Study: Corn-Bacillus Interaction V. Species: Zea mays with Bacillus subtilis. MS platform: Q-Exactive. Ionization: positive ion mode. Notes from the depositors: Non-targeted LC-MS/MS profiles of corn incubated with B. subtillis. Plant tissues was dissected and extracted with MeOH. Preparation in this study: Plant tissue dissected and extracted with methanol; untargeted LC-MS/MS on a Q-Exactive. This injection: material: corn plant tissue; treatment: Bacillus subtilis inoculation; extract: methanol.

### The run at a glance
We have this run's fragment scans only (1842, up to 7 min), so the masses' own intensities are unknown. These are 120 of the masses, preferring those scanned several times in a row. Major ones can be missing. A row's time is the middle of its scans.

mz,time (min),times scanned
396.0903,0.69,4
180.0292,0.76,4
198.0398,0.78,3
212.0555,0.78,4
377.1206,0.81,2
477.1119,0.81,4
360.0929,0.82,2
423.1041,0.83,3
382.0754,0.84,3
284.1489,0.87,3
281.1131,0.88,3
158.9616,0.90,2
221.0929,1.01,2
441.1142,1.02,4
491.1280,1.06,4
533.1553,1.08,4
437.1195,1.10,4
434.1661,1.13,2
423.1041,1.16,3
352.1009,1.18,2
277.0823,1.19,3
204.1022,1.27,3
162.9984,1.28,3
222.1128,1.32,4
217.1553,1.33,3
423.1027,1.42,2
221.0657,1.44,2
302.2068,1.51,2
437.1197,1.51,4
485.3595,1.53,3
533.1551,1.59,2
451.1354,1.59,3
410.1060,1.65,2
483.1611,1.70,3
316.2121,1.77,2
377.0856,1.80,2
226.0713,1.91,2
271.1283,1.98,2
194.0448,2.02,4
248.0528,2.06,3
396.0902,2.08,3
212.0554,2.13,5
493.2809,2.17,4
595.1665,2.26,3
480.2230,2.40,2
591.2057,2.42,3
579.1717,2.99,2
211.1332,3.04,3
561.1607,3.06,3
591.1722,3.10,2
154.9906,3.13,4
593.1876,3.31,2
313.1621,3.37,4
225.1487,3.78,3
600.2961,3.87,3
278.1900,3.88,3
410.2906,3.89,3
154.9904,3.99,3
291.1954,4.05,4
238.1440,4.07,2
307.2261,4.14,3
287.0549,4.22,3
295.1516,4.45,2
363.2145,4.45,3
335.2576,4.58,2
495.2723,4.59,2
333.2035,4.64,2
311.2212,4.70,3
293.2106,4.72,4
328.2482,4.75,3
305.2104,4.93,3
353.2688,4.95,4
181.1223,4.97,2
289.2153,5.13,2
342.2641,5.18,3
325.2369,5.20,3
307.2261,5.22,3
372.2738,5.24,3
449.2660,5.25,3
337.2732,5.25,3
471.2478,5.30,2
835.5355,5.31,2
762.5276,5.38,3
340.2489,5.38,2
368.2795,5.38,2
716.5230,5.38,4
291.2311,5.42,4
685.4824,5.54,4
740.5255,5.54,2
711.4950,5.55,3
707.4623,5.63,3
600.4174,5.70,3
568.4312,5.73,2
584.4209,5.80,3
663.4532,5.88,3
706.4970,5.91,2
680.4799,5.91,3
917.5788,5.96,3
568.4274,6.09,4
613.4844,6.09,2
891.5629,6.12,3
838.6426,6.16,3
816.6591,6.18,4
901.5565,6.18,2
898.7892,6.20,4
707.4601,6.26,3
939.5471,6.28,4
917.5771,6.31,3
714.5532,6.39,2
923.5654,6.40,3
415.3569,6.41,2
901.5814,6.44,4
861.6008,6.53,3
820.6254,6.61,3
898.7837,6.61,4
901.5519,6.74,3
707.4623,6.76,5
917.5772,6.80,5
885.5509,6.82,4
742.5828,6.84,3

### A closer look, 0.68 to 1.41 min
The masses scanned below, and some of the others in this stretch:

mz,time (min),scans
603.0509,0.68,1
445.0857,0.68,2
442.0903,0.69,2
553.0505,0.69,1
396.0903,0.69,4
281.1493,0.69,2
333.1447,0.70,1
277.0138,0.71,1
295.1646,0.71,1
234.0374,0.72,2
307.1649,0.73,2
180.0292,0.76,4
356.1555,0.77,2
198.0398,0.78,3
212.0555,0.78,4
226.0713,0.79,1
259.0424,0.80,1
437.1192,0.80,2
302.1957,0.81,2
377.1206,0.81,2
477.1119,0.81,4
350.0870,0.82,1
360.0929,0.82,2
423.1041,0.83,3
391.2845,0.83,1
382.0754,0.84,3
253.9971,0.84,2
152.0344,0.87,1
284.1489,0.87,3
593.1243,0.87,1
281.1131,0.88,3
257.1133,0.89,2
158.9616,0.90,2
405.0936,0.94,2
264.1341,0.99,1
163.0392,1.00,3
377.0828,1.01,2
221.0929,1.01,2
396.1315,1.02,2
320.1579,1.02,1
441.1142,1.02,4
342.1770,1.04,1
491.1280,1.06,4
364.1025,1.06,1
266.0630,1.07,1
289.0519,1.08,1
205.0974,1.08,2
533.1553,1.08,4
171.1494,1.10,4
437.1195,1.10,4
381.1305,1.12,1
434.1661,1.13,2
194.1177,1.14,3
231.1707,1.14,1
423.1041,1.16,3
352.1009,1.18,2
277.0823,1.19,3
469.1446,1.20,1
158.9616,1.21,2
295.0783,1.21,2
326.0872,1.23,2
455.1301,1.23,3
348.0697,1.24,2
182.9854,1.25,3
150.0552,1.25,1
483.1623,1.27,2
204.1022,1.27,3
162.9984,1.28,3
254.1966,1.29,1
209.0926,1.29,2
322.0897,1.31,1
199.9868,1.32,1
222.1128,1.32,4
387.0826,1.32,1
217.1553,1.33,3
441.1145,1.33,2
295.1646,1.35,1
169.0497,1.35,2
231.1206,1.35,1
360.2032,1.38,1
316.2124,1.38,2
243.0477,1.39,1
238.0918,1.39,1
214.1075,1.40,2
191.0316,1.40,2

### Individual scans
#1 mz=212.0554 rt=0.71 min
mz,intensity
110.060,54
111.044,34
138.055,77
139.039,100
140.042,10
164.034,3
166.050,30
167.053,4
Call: [M+H]+ of C9H9NO5, probably DIMBOA, COc1ccc2c(c1)OC(O)C(=O)N2O.
Chance of each structure for C9H9NO5 [M+H]+: 74% DIMBOA, COc1ccc2c(c1)OC(O)C(=O)N2O; 3% 2,5-dihydroxy-7-methoxy-4H-1,4-benzoxazin-3-one, COc1cc(O)c2c(c1)OC(O)C(=O)N2; 23% other
Peak formulas, by exact mass: m/z 110.060 C6H8NO+; m/z 111.044 C6H7O2+; m/z 138.055 C7H8NO2+ loss of C2H2O3; m/z 139.039 C7H7O3+ loss of C2H3NO2; m/z 166.050 C8H8NO3+ loss of CH2O2

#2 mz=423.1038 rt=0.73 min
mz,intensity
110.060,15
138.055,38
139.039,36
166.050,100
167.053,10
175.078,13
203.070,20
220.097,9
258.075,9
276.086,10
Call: Comes out with scan 1, and together they fit one molecule, C9H9NO5, as [M+H]+ there and [2M+H]+ here. [2M+H]+ of C9H9NO5; best candidate, uncertain: DIMBOA, COc1ccc2c(c1)OC(O)C(=O)N2O. This ion alone may not settle the call.
Peak formulas, by exact mass: m/z 110.060 C6H8NO+; m/z 138.055 C7H8NO2+; m/z 139.039 C7H7O3+; m/z 166.050 C8H8NO3+; m/z 203.070 C12H11O3+; m/z 220.097 C12H14NO3+; m/z 258.075 C14H12NO4+; m/z 276.086 C14H14NO5+

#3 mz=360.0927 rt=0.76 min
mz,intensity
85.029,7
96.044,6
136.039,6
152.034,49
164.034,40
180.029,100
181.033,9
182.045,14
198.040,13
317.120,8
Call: Tentatively TRIBOA-glucoside, O=C1C(OC2OC(CO)C(O)C(O)C2O)Oc2cc(O)ccc2N1O or a related isomer (C14H17NO10, [M+H]+).
Peak formulas, by exact mass: m/z 85.029 C4H5O2+; m/z 96.044 C5H6NO+; m/z 136.039 C7H6NO2+; m/z 152.034 C7H6NO3+; m/z 164.034 C8H6NO3+; m/z 180.029 C8H6NO4+; m/z 182.045 C8H8NO4+; m/z 198.040 C8H8NO5+

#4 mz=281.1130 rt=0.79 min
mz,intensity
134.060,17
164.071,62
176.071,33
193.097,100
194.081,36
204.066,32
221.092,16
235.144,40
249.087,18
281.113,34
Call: Ion formula probably C13H17N2O5+.
Peak formulas, by exact mass: m/z 134.060 C8H8NO+; m/z 164.071 C9H10NO2+; m/z 176.071 C10H10NO2+; m/z 193.097 C10H13N2O2+ loss of C3H4O3; m/z 194.081 C10H12NO3+ loss of C3H5NO2; m/z 204.066 C11H10NO3+ loss of C2H7NO2; m/z 221.092 C11H13N2O3+ loss of C2H4O2; m/z 249.087 C12H13N2O4+ loss of CH4O; m/z 281.113 precursor

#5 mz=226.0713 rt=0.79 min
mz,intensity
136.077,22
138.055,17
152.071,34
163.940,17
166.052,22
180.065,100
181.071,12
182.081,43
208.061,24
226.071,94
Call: Ion C10H12NO5+, likely [M+H]+ of C10H11NO5; structure open.
Peak formulas, by exact mass: m/z 138.055 C7H8NO2+ loss of C3H4O3; m/z 152.071 C8H10NO2+ loss of C2H2O3; m/z 180.065 C9H10NO3+ loss of CH2O2; m/z 182.081 C9H12NO3+ loss of CO2; m/z 208.061 C10H10NO4+ loss of H2O; m/z 226.071 precursor

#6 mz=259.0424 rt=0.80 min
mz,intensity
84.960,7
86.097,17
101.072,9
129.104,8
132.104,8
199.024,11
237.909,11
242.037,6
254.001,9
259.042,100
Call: Unassigned.

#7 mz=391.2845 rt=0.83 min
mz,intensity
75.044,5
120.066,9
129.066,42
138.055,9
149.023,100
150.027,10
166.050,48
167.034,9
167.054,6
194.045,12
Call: Tentatively Dioctyl Phthalate, CCCCCCCCOC(=O)c1ccccc1C(=O)OCCCCCCCC or a related isomer (C24H38O4, [M+H]+). Some main peaks are unassigned, so the spectrum may be mixed.

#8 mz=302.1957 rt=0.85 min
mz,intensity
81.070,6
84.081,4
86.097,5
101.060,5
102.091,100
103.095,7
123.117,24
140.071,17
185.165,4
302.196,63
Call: [M+H]+ of C15H27NO5; best candidate, uncertain: CC1(C)CC(OC(=O)CCC(=O)O)CC(C)(C)N1CCO.
Chance of each structure for C15H27NO5 [M+H]+: 63% CC1(C)CC(OC(=O)CCC(=O)O)CC(C)(C)N1CCO; 5% CC1(C)CC(O)CC(C)(C)N1CCOC(=O)CCC(=O)O; 4% CCON1C(C)(C)CC(OC(=O)CCC(=O)O)CC1(C)C; 3% CC(O)N1C(C)(C)CC(OC(=O)CCC(=O)O)CC1(C)C; 25% other
Peak formulas, by exact mass: m/z 81.070 C6H9+; m/z 84.081 C5H10N+; m/z 86.097 C5H12N+; m/z 101.060 C5H9O2+; m/z 102.091 C5H12NO+; m/z 123.117 C9H15+; m/z 140.071 C7H10NO2+; m/z 302.196 precursor

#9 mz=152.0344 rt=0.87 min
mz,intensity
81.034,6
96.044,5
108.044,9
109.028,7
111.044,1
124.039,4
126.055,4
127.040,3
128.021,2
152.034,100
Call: Ion formula C7H6NO3+; adduct and structure open.
Peak formulas, by exact mass: m/z 81.034 C5H5O+ loss of C2HNO2; m/z 96.044 C5H6NO+ loss of C2O2; m/z 108.044 C6H6NO+ loss of CO2; m/z 109.028 C6H5O2+ loss of HNCO; m/z 124.039 C6H6NO2+ loss of CO; m/z 152.034 precursor

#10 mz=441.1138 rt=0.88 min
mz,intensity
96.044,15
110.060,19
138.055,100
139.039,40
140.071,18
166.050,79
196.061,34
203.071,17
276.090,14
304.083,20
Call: Low-mass fragments fit 110.060 C6H8NO+. Ranked ion formulas (unconfirmed): C18H21N2O11+, score 0.42.

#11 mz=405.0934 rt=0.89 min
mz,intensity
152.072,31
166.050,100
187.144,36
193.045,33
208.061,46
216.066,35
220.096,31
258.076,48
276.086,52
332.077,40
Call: Reads as calcium adduct ion (CaC15H22N2O7Na+).

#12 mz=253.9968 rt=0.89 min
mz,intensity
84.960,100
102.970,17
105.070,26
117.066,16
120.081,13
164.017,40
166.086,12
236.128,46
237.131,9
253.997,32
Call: Reads as metal adduct ion. A better scan would help confirm this.

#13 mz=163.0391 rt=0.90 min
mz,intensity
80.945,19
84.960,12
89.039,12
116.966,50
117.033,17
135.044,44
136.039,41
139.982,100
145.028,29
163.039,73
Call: Ion formula probably C9H7O3+. Some main peaks are unassigned, so the spectrum may be mixed.

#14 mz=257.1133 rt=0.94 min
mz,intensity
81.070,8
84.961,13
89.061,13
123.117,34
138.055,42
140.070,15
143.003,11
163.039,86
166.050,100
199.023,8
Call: Ion formula probably C11H17N2O5+. A better scan would help confirm this.
Peak formulas, by exact mass: m/z 81.070 C6H9+; m/z 89.061 C4H9O2+; m/z 123.117 C9H15+; m/z 138.055 C7H8NO2+; m/z 140.070 C7H10NO2+; m/z 163.039 C9H7O3+; m/z 166.050 C8H8NO3+ loss of C3H9NO2

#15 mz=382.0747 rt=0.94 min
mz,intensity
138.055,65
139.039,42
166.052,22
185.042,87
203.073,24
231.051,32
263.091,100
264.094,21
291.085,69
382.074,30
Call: Comes out with scan 3, and together they fit one molecule, C14H17NO10, as [M+H]+ there and [M+Na]+ here. That would make the ion C14H17NNaO10+.
Peak formulas, by exact mass: m/z 138.055 C7H8NO2+; m/z 139.039 C7H7O3+; m/z 185.042 C6H10NaO5+; m/z 231.051 C9H11O7+; m/z 291.085 C13H16NaO6+ loss of CHNO4; m/z 382.074 precursor

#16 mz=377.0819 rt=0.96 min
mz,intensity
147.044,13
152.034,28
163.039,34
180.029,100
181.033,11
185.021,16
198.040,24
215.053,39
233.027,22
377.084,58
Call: Ion formula probably C16H18NaO9+.

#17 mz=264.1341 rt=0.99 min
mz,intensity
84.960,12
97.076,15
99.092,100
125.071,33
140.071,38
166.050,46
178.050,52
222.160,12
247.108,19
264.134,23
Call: Ion formula C13H18N3O3+; adduct and structure open.
Peak formulas, by exact mass: m/z 97.076 C5H9N2+; m/z 99.092 C5H11N2+; m/z 125.071 C6H9N2O+; m/z 140.071 C7H10NO2+; m/z 166.050 C8H8NO3+ loss of C5H10N2; m/z 178.050 C9H8NO3+ loss of C4H10N2; m/z 247.108 C13H15N2O3+ loss of NH3; m/z 264.134 precursor

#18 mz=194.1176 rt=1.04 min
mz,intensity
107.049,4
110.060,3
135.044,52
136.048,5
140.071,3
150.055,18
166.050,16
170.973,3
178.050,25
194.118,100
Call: Ion C11H16NO2+, likely [M+H]+ of C11H15NO2; structure open.
Peak formulas, by exact mass: m/z 107.049 C7H7O+ loss of C4H9NO; m/z 110.060 C6H8NO+ loss of C5H8O; m/z 135.044 C8H7O2+ loss of C3H9N; m/z 140.071 C7H10NO2+ loss of C4H6; m/z 150.055 C8H8NO2+ loss of C3H8; m/z 194.118 precursor

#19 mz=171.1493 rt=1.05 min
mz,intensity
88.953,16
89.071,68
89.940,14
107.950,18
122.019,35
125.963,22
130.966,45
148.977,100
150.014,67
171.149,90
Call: Ion formula probably C9H19N2O+. A better scan would help confirm this. Some main peaks are unassigned, so the spectrum may be mixed.

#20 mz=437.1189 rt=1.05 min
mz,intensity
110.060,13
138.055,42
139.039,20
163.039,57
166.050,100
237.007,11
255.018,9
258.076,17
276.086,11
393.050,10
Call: Ranked ion formulas (unconfirmed): C19H21N2O10+, score 0.37.

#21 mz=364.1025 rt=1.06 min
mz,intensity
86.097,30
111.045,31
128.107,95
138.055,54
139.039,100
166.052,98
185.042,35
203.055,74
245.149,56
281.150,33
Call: Ion formula probably C17H18NO8+.

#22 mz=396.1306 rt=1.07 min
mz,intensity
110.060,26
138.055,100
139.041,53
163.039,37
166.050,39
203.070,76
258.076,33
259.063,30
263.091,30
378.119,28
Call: Reads as calcium adduct ion (CaC15H27NO7Na+).

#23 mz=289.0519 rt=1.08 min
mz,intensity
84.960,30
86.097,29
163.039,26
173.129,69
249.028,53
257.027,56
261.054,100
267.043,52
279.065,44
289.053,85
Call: Reads as iron adduct ion (FeC14H17O3+).

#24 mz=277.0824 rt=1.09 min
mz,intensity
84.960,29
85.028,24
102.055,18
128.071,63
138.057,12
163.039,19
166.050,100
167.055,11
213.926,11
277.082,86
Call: Ranked ion formulas (unconfirmed): C13H13N2O5+, score 0.63. Top candidate: [M+H]+ of C13H12N2O5. If C13H13N2O5+: assigned product ions: 166.050 C8H8NO3+, 163.039 C9H7O3+, 102.055 C4H8NO2+, 85.028 C4H5O2+.

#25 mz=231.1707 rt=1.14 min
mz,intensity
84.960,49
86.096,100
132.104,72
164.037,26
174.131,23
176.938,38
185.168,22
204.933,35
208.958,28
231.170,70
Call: Ion C11H23N2O3+, likely [M+H]+ of C11H22N2O3; structure open. Some main peaks are unassigned, so the spectrum may be mixed.

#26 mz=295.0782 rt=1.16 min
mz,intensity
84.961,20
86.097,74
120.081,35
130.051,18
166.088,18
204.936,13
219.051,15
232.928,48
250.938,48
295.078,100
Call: Reads as inorganic or metal-containing ion. A better scan would help confirm this.

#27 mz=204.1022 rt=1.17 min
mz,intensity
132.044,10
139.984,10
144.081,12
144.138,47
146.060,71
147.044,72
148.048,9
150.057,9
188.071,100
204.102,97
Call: Ion formula probably C12H14NO2+.
Chance of each structure: 26% N-cyclopropyl-3-(4-hydroxyphenyl)prop-2-enamide, O=C(C=Cc1ccc(O)cc1)NC1CC1 as [M+H]+; 10% CC(CO)NC(=O)C=Cc1ccc(O)cc1 as [M+H-H2O]+; 8% 3-(4-hydroxyphenyl)-N-[(2R)-2-hydroxypropyl]prop-2-enamide, CC(O)CNC(=O)C=Cc1ccc(O)cc1 as [M+H-H2O]+; 56% other
Peak formulas, by exact mass: m/z 132.044 C8H6NO+ loss of C4H8O; m/z 144.081 C10H10N+ loss of C2H4O2; m/z 146.060 C9H8NO+ loss of C3H6O; m/z 147.044 C9H7O2+ loss of C3H7N; m/z 188.071 C11H10NO2+ loss of CH4; m/z 204.102 precursor

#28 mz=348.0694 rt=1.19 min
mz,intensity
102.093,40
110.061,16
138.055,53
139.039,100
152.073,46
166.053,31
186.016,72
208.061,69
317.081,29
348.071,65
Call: Ion C14H15NNaO8+, likely [M+Na]+ of C14H15NO8; structure open. This ion alone may not settle the call.
Peak formulas, by exact mass: m/z 110.061 C6H8NO+; m/z 138.055 C7H8NO2+; m/z 139.039 C7H7O3+; m/z 186.016 C8H5NNaO3+; m/z 208.061 C10H10NO4+; m/z 348.071 precursor

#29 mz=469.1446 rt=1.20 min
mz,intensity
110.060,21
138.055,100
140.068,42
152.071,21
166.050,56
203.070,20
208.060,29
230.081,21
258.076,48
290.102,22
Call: Ranked ion formulas (unconfirmed): C20H25N2O11+, score 0.24.

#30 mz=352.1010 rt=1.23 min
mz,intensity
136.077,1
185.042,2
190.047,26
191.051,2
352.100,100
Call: Ion C14H19NNaO8+, likely [M+Na]+ of C14H19NO8; structure open.
Chance of each structure for C14H19NO8 [M+Na]+: 10% Lithospermoside, N#CC=C1C=CC(O)C(O)C1OC1OC(CO)C(O)C(O)C1O; 90% other
Peak formulas, by exact mass: m/z 185.042 C6H10NaO5+; m/z 190.047 C8H9NNaO3+; m/z 352.100 precursor

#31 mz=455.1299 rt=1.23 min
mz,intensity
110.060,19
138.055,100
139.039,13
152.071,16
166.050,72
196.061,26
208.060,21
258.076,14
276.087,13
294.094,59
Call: Ranked ion formulas (unconfirmed): C19H23N2O11+, score 0.28.

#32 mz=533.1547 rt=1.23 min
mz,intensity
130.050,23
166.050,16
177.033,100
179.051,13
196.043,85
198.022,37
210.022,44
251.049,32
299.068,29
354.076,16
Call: Ion C20H29N4O11S+, likely [M+H]+ of C20H28N4O11S; structure open. Likely class: Carboxylic acids and derivatives.
Peak formulas, by exact mass: m/z 130.050 C5H8NO3+; m/z 166.050 C8H8NO3+; m/z 179.051 C8H9N3S+•; m/z 196.043 C9H10NO2S+; m/z 198.022 C8H8NO3S+; m/z 210.022 C9H8NO3S+; m/z 299.068 C12H15N2O5S+; m/z 354.076 C14H16N3O6S+

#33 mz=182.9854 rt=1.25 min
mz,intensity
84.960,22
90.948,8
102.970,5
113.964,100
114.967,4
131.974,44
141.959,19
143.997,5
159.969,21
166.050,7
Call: Reads as inorganic or metal-containing ion.

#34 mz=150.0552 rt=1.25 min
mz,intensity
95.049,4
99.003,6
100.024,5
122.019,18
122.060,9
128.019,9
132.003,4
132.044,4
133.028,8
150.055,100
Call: Ion C8H8NO2+, likely [M+H]+ of C8H7NO2; structure open.

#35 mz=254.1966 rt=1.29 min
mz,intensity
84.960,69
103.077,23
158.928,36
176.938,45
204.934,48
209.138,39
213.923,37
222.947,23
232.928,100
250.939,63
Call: Ion formula probably C11H28NO5+. A better scan would help confirm this. Some main peaks are unassigned, so the spectrum may be mixed.

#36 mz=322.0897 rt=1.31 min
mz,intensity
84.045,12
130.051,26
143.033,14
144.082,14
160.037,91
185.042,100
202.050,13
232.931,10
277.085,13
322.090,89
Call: Ion C13H17NNaO7+, likely [M+Na]+ of C13H17NO7; structure open. A better scan would help confirm this.
Chance of each structure for C13H17NO7 [M+Na]+: 31% anthraniloyl-O-glucose, Nc1ccccc1C(=O)OC1OC(CO)C(O)C(O)C1O; 7% O=C(Nc1ccccc1)OC1OC(CO)C(O)C(O)C1O; 62% other
Peak formulas, by exact mass: m/z 84.045 C4H6NO+; m/z 144.082 C10H10N+; m/z 160.037 C7H7NNaO2+; m/z 185.042 C6H10NaO5+; m/z 202.050 C11H8NO3+; m/z 322.090 precursor

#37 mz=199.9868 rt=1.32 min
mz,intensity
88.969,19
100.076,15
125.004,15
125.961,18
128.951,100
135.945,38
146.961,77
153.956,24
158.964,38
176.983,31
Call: Reads as inorganic or metal-containing ion.

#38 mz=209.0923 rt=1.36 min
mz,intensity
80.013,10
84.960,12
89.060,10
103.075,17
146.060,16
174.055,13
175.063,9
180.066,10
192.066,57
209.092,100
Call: Ion C10H13N2O3+, likely [M+H]+ of C10H12N2O3; structure open.
Peak formulas, by exact mass: m/z 80.013 C4H2NO+; m/z 89.060 C4H9O2+; m/z 146.060 C9H8NO+ loss of CH5NO2; m/z 174.055 C10H8NO2+ loss of H2O + NH3; m/z 175.063 C10H9NO2+•; m/z 180.066 C9H10NO3+ loss of CH3N; m/z 192.066 C10H10NO3+ loss of NH3; m/z 209.092 precursor

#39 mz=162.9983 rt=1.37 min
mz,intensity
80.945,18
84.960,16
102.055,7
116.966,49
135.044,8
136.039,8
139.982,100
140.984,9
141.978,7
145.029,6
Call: Reads as inorganic or metal-containing ion.

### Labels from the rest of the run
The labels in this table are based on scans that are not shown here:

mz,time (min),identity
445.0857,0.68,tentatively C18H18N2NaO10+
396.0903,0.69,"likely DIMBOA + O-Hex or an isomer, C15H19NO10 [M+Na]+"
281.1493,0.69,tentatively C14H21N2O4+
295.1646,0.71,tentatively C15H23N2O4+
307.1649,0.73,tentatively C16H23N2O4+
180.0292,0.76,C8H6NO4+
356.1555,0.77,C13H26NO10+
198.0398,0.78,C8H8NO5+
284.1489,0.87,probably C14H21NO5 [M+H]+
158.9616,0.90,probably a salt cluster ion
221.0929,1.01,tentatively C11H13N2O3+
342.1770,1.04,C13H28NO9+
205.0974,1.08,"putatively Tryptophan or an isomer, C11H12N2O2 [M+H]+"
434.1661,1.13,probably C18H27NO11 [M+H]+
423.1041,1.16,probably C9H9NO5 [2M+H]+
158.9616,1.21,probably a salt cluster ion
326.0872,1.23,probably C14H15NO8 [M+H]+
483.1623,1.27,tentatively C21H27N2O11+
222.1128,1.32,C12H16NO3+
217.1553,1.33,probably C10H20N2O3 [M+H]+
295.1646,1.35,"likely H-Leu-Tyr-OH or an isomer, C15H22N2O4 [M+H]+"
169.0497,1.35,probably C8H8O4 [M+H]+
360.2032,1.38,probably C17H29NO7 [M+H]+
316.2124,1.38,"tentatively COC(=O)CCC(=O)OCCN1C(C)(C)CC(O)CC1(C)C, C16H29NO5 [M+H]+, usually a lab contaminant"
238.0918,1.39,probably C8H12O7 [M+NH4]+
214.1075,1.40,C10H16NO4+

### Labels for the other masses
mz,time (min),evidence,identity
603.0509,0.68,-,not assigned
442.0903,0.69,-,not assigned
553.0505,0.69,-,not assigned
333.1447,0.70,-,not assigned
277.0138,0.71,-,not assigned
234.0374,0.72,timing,probably [M+Na]+ of the molecule that gives 212.0555 (likely DIMBOA)
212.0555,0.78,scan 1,"likely DIMBOA, C9H9NO5 [M+H]+"
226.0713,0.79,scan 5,probably C10H11NO5 [M+H]+
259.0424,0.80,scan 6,not assigned
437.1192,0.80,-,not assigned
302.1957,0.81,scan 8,"tentatively CC1(C)CC(OC(=O)CCC(=O)O)CC(C)(C)N1CCO, C15H27NO5 [M+H]+, usually a lab contaminant"
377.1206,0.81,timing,probably [M+NH4]+ of the molecule that gives 360.0929 (tentatively TRIBOA-glucoside or an isomer)
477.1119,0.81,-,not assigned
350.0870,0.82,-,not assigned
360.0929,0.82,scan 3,"tentatively TRIBOA-glucoside or an isomer, C14H17NO10 [M+H]+"
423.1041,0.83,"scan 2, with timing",probably [2M+H]+ of the molecule that gives 212.0555 (likely DIMBOA)
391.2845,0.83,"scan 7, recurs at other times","tentatively Dioctyl Phthalate or an isomer, C24H38O4 [M+H]+ (the spectrum may be mixed), usually a lab contaminant (perhaps background, or a peak's tail)"
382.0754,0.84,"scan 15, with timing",probably [M+Na]+ of the molecule that gives 360.0929 (tentatively TRIBOA-glucoside or an isomer)
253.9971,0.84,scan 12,probably a metal adduct ion
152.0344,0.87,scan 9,C7H6NO3+
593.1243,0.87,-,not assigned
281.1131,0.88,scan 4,tentatively C13H17N2O5+
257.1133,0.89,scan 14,tentatively C11H17N2O5+
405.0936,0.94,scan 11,probably a calcium adduct ion
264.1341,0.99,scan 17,C13H18N3O3+
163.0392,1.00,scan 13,tentatively C9H7O3+ (the spectrum may be mixed)
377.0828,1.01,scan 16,tentatively C16H18NaO9+
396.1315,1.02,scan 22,probably a calcium adduct ion
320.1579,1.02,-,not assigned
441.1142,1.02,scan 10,not assigned
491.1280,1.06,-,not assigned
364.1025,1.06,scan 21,tentatively C17H18NO8+
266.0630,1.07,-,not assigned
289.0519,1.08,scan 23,probably an iron adduct ion
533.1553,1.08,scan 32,probably C20H28N4O11S [M+H]+
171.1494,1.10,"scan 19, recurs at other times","tentatively C9H19N2O+ (the spectrum may be mixed) (perhaps background, or a peak's tail)"
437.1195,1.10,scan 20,not assigned
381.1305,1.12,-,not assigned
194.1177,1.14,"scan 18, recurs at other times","probably C11H15NO2 [M+H]+ (perhaps background, or a peak's tail)"
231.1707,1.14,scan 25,probably C11H22N2O3 [M+H]+ (the spectrum may be mixed)
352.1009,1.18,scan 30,probably C14H19NO8 [M+Na]+
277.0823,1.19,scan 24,not assigned
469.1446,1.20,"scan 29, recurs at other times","not assigned (perhaps background, or a peak's tail)"
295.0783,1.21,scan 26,probably an inorganic or metal-containing ion
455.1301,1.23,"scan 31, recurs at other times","not assigned (perhaps background, or a peak's tail)"
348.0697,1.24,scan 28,probably C14H15NO8 [M+Na]+
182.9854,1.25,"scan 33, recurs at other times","probably an inorganic or metal-containing ion (perhaps background, or a peak's tail)"
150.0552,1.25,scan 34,probably C8H7NO2 [M+H]+
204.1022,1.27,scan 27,tentatively C12H14NO2+
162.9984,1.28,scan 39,probably an inorganic or metal-containing ion
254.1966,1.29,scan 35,tentatively C11H28NO5+ (the spectrum may be mixed)
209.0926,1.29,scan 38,probably C10H12N2O3 [M+H]+
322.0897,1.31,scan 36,probably C13H17NO7 [M+Na]+
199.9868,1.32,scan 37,probably an inorganic or metal-containing ion
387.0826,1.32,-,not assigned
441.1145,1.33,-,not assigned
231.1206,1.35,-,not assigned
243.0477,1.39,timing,probably [M+Na]+ of the molecule that gives 238.0918 (C8H12O7)
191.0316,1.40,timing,probably [M+Na]+ of the molecule that gives 169.0497 (C8H8O4)

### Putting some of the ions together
- At 0.78 min, 3 masses probably come from one molecule, likely DIMBOA (C9H9NO5): 212.0555 [M+H]+, 234.0374 [M+Na]+ and 423.1041 [2M+H]+.
- At 0.82 min, 3 masses probably come from one molecule, tentatively TRIBOA-glucoside or an isomer (C14H17NO10): 360.0929 [M+H]+, 382.0754 [M+Na]+ and 377.1206 [M+NH4]+.
- At 1.35 min, 2 masses probably come from one molecule, C8H8O4: 169.0497 [M+H]+ and 191.0316 [M+Na]+.
- At 1.39 min, 2 masses probably come from one molecule, C8H12O7: 238.0918 [M+NH4]+ and 243.0477 [M+Na]+.